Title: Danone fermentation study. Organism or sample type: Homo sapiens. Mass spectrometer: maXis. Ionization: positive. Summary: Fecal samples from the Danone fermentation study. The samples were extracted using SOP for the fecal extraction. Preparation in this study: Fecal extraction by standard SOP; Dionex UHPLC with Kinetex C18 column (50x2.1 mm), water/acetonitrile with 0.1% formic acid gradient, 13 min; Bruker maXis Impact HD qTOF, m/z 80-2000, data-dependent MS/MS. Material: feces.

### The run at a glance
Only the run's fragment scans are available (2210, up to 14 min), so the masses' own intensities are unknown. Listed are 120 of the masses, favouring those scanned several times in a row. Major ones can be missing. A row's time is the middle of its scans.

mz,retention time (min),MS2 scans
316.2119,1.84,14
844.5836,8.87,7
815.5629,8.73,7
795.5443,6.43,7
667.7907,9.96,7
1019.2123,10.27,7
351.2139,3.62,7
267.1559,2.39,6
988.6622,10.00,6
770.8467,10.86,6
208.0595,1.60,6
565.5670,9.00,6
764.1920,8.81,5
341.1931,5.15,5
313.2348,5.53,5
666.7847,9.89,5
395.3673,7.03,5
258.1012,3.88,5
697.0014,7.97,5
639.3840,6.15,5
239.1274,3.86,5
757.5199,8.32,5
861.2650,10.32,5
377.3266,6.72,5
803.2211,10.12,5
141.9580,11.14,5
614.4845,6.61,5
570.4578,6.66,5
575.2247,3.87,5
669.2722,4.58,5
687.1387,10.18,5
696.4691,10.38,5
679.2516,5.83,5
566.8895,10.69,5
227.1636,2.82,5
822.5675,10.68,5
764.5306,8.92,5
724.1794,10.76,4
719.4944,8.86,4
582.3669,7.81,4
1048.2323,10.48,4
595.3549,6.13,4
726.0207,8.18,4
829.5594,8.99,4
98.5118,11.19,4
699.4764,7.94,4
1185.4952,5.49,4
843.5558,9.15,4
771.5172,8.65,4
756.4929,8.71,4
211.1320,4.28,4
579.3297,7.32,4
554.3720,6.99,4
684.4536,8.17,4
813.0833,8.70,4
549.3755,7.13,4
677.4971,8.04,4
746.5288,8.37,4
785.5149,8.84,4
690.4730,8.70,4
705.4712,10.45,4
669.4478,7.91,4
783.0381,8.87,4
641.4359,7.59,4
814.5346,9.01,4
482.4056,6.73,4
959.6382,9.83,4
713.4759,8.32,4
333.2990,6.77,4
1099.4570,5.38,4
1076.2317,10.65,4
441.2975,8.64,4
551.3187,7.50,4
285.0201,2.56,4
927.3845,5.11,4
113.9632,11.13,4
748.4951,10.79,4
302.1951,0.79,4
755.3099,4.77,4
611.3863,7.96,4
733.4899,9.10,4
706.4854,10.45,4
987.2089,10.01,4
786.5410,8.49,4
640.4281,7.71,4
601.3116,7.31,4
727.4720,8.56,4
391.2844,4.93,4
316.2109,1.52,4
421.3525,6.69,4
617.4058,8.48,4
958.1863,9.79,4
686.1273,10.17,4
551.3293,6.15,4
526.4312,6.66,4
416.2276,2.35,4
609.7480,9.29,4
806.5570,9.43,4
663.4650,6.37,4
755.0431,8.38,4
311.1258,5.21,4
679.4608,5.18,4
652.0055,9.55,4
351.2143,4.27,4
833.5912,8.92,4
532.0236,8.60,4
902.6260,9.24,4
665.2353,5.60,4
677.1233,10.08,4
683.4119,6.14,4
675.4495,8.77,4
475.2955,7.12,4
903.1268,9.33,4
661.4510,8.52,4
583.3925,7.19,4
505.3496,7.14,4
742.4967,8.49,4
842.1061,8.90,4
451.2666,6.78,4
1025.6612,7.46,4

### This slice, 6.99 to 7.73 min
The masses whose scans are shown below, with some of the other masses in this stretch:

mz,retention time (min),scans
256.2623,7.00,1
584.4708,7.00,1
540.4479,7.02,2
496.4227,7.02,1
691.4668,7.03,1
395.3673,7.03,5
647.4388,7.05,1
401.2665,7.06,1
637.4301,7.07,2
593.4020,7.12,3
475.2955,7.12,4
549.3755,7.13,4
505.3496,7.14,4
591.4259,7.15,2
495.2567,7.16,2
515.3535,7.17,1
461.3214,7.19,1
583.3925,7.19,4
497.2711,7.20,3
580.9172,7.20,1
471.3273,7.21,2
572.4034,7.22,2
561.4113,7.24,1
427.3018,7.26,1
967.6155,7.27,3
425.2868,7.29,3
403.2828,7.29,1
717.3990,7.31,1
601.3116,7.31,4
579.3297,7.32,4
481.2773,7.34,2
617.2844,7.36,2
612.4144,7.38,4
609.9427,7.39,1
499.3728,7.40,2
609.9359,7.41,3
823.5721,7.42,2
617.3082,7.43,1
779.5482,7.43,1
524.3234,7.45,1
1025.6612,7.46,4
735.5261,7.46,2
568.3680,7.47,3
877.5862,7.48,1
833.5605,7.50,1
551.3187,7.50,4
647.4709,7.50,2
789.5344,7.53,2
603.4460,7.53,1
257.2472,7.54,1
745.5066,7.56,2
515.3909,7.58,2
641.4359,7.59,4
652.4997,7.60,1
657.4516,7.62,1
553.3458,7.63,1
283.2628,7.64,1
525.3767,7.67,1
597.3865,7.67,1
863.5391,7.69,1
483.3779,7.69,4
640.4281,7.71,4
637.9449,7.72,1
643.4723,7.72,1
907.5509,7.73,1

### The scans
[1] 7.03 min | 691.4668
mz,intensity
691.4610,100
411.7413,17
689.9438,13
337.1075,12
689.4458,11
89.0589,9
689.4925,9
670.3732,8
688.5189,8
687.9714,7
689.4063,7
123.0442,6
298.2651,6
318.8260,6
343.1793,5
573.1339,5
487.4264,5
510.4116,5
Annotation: Small ions: 123.0442 C7H7O2+, 89.0589 C4H9O2+. Commonly read as 89.0589 (polyethylene glycol unit), though other structures fit.

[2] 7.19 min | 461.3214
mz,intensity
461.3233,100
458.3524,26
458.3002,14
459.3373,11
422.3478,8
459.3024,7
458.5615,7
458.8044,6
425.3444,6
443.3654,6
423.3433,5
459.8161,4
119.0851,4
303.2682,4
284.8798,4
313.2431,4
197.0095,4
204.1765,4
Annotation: Precursor loses HCl to 425.3444. Small ions: 119.0851 C9H11+.

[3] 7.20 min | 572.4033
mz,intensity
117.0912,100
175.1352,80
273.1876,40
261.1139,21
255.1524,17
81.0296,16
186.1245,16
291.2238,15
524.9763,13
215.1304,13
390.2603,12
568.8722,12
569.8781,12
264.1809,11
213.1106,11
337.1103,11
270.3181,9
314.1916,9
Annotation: Small ions: 117.0912 C6H13O2+.

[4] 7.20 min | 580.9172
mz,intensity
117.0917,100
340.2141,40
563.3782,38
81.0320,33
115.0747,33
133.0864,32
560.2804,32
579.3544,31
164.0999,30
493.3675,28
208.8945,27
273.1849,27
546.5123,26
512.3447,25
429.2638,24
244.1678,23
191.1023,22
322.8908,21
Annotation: Small ions: 133.0864 C6H13O3+, 117.0917 C6H13O2+. Commonly read as 133.0864 (polyethylene glycol unit), though other structures fit.

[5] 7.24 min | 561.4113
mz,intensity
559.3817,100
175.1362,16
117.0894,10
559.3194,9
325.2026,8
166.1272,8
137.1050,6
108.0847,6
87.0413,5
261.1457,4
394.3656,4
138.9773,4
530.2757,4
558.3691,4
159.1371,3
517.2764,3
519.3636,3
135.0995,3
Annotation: Best ion formula, uncertain: C34H57O6+. A better scan would help confirm this. Some main peaks are unassigned, so the spectrum may be mixed.

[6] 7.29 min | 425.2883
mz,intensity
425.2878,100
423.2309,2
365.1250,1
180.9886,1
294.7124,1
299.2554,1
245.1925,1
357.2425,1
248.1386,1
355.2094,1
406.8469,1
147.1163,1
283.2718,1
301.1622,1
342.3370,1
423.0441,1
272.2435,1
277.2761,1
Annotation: Best ion formula, uncertain: C22H42NaO6+. A better scan would help confirm this.

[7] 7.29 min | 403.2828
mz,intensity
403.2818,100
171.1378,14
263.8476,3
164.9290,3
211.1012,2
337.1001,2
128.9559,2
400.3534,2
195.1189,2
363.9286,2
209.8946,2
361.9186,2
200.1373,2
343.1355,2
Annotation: Best ion formula, uncertain: C25H39O4+. A better scan would help confirm this.

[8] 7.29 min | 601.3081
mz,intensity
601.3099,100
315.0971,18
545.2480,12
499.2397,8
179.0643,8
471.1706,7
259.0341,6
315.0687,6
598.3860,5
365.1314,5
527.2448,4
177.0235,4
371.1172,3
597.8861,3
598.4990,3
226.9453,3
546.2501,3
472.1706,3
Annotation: Ion formula C28H51NaO10P+; adduct and structure open. A better scan would help confirm this.

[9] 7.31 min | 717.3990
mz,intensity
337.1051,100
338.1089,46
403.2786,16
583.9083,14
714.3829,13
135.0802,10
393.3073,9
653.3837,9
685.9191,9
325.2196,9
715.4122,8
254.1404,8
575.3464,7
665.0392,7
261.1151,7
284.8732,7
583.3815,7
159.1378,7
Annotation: Small ions: 159.1378 C9H19O2+.

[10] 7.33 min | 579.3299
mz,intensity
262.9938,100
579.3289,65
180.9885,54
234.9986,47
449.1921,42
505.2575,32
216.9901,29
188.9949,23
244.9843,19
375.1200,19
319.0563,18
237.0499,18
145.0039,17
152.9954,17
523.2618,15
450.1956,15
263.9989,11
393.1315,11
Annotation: Best ion formula, uncertain: C28H52O10P+.
Peaks:
145.0039 C5H6O3P+
152.9954 C3H6O5P+
180.9885 C4H6O6P+
188.9949 C6H6O5P+
216.9901 C7H6O6P+
234.9986 C7H8O7P+
244.9843 C8H6O7P+
262.9938 C8H8O8P+
393.1315 C16H26O9P+
449.1921 C20H34O9P+
505.2575 C24H42O9P+ loss of C4H10O
579.3289 precursor

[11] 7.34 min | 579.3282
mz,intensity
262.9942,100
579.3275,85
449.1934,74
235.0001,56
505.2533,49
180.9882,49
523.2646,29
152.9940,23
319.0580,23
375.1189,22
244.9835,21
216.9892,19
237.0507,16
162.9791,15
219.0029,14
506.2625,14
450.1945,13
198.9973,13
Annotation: Best ion formula, uncertain: C28H52O10P+.
Peaks:
152.9940 C3H6O5P+
162.9791 C4H4O5P+
216.9892 C7H6O6P+
235.0001 C7H8O7P+
237.0507 C8H14O6P+
244.9835 C8H6O7P+
262.9942 C8H8O8P+
449.1934 C20H34O9P+
505.2533 C24H42O9P+ loss of C4H10O
506.2625 C24H43O9P+•
523.2646 C24H44O10P+ loss of C4H8
579.3275 precursor

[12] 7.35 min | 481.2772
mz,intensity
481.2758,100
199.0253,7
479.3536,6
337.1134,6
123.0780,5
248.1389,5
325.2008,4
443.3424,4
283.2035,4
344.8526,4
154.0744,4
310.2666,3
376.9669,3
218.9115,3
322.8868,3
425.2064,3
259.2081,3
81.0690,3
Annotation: Best ion formula, uncertain: C24H42NaO8+. This ion alone may not settle the call.

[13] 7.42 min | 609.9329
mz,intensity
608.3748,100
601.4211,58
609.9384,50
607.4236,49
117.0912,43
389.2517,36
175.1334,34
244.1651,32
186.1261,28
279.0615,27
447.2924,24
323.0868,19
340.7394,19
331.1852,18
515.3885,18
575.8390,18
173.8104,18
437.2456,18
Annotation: Small ions: 117.0912 C6H13O2+.

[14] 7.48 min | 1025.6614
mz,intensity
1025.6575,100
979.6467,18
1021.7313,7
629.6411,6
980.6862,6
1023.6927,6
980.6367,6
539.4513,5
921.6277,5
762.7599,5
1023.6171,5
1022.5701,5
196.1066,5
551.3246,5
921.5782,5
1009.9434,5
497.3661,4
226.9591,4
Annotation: Precursor loses CH3NO to 980.6367.

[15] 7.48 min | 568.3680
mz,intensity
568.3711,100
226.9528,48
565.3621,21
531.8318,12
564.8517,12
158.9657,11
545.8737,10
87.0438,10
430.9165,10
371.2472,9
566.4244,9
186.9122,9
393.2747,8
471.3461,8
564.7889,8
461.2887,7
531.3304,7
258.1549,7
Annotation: Small ions: 87.0438 C4H7O2+.

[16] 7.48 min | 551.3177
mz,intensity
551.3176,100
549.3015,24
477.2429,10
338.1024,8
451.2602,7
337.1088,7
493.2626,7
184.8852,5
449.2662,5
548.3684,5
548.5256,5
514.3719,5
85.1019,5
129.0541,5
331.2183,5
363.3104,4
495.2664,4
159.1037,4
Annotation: Best ion formula, uncertain: C28H48NaO9+. This ion alone may not settle the call.

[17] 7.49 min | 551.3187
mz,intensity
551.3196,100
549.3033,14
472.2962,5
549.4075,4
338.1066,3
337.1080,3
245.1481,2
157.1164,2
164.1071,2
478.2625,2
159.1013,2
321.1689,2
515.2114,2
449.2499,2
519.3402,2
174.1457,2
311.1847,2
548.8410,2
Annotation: Best ion formula, uncertain: C28H48NaO9+. This ion alone may not settle the call.

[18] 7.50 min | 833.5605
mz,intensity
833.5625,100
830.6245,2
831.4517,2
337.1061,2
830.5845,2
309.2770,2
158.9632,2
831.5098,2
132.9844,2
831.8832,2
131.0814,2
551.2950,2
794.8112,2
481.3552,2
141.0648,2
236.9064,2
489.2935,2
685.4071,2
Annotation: Best ion formula, uncertain: C42H82NaO14+. This ion alone may not settle the call.

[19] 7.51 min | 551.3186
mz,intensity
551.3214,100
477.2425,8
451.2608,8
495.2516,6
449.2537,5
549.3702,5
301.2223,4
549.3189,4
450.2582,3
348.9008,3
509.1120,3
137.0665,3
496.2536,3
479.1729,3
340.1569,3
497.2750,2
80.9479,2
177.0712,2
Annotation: Best ion formula, uncertain: C28H48NaO9+. This ion alone may not settle the call.

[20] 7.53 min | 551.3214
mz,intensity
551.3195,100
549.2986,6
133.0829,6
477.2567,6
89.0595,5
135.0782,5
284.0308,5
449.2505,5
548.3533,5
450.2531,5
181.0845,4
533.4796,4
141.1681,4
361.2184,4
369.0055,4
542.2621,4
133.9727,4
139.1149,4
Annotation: Best ion formula, uncertain: C28H48NaO9+. This ion alone may not settle the call.

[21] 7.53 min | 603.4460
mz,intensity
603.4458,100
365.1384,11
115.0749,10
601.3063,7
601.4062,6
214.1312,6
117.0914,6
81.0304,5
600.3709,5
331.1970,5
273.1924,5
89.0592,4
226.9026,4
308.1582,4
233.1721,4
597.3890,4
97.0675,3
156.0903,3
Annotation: Small ions: 117.0914 C6H13O2+, 89.0592 C4H9O2+. Commonly read as 89.0592 (polyethylene glycol unit), though other structures fit.

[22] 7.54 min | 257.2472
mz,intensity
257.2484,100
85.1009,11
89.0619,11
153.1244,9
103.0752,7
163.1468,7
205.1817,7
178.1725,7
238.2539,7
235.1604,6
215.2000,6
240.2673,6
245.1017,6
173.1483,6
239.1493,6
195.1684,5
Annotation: C16H33O2+; most likely C16H32O2 as [M+H]+. No structure assigned.

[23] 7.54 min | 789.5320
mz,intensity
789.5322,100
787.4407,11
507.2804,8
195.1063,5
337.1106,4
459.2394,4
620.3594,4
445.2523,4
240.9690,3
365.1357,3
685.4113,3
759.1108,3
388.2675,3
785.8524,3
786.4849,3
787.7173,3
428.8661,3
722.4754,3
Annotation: Ion formula C40H78NaO13+; adduct and structure open. This ion alone may not settle the call.

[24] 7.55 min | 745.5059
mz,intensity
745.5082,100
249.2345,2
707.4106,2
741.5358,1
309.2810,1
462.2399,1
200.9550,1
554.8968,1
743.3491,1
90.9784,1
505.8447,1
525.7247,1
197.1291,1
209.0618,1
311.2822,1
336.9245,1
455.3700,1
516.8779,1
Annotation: Best ion formula, uncertain: C38H74NaO12+. A better scan would help confirm this.

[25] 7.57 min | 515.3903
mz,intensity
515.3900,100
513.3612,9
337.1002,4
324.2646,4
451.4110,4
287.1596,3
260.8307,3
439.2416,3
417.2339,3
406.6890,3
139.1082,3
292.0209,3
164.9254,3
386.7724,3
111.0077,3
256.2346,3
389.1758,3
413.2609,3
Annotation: Small ions: 111.0077 C5H3O3+.

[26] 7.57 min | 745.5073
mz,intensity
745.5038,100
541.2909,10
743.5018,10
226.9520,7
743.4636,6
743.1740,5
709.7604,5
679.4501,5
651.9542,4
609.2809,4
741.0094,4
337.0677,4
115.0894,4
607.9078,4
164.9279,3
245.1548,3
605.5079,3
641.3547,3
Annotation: Best ion formula, uncertain: C38H74NaO12+. A better scan would help confirm this.

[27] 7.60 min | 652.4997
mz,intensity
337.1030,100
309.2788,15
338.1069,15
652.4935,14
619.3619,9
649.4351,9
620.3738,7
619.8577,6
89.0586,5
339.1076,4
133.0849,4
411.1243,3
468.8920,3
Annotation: Best ion formula, uncertain: C34H70NO10+.

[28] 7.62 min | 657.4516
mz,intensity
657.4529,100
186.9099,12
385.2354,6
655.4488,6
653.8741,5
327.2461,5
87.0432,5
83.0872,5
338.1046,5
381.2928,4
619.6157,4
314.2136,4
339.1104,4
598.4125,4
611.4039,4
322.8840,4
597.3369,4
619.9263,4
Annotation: Best ion formula, uncertain: C34H66NaO10+. This ion alone may not settle the call.

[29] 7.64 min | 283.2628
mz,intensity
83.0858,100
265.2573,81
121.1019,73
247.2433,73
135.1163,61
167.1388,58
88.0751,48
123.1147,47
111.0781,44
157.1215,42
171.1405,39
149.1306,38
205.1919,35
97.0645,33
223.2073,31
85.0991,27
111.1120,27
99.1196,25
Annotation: Ion formula C18H35O2+; adduct and structure open. Some main peaks are unassigned, so the spectrum may be mixed.

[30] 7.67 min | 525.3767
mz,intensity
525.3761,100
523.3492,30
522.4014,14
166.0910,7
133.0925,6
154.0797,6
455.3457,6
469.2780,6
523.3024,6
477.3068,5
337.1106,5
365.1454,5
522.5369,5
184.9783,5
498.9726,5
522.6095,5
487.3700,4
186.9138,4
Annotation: Ion formula C28H54NaO7+; adduct and structure open. A better scan would help confirm this.

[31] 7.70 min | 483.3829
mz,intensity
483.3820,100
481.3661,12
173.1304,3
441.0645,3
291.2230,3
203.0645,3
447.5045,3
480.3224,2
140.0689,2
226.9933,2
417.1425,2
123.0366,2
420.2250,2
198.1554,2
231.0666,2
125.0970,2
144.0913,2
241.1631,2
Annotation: Best ion formula, uncertain: C30H52NaO3+. A better scan would help confirm this.

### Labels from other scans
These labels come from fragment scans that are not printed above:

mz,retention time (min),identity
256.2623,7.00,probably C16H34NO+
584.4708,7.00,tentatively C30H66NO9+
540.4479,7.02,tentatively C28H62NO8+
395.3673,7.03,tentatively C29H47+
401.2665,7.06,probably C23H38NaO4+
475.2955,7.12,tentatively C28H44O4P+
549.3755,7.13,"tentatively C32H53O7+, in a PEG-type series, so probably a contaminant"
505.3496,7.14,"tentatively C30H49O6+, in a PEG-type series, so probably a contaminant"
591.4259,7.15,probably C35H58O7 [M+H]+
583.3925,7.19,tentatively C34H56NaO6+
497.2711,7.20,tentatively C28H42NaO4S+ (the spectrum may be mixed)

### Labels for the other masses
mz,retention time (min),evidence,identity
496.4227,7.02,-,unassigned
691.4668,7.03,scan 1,unassigned
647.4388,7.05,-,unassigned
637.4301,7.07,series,"probably an ethoxylated polymer, in a series with steps of C2H4O"
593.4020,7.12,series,"probably an ethoxylated polymer, in a series with steps of C2H4O"
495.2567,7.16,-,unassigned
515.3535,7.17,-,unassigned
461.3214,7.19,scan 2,unassigned
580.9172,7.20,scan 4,unassigned
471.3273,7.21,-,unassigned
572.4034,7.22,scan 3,unassigned
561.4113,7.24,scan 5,tentatively C34H57O6+ (the spectrum may be mixed)
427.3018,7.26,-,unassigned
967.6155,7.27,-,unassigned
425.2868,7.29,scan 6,tentatively C22H42NaO6+
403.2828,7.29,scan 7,tentatively C25H39O4+
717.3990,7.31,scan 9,unassigned
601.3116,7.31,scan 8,probably C28H51NaO10P+
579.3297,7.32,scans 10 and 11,tentatively C28H52O10P+
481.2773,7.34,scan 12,tentatively C24H42NaO8+
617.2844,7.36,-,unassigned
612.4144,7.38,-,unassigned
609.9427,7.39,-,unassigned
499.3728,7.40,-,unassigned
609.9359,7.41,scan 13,unassigned
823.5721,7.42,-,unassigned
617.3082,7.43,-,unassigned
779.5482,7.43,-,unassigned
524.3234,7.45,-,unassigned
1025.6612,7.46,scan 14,unassigned
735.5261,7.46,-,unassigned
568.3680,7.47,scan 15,unassigned
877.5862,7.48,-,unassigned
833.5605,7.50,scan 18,tentatively C42H82NaO14+
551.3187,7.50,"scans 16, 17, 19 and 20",tentatively C28H48NaO9+
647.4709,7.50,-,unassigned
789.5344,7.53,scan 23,probably C40H78NaO13+
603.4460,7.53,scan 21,unassigned
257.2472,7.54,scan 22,probably C16H32O2 [M+H]+
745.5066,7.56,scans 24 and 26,tentatively C38H74NaO12+
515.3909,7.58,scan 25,unassigned
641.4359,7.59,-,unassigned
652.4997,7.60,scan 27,tentatively C34H70NO10+
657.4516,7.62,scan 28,tentatively C34H66NaO10+
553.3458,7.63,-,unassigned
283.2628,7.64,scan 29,probably C18H35O2+ (the spectrum may be mixed)
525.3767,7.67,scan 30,probably C28H54NaO7+
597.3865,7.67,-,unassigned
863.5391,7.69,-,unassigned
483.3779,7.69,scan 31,tentatively C30H52NaO3+
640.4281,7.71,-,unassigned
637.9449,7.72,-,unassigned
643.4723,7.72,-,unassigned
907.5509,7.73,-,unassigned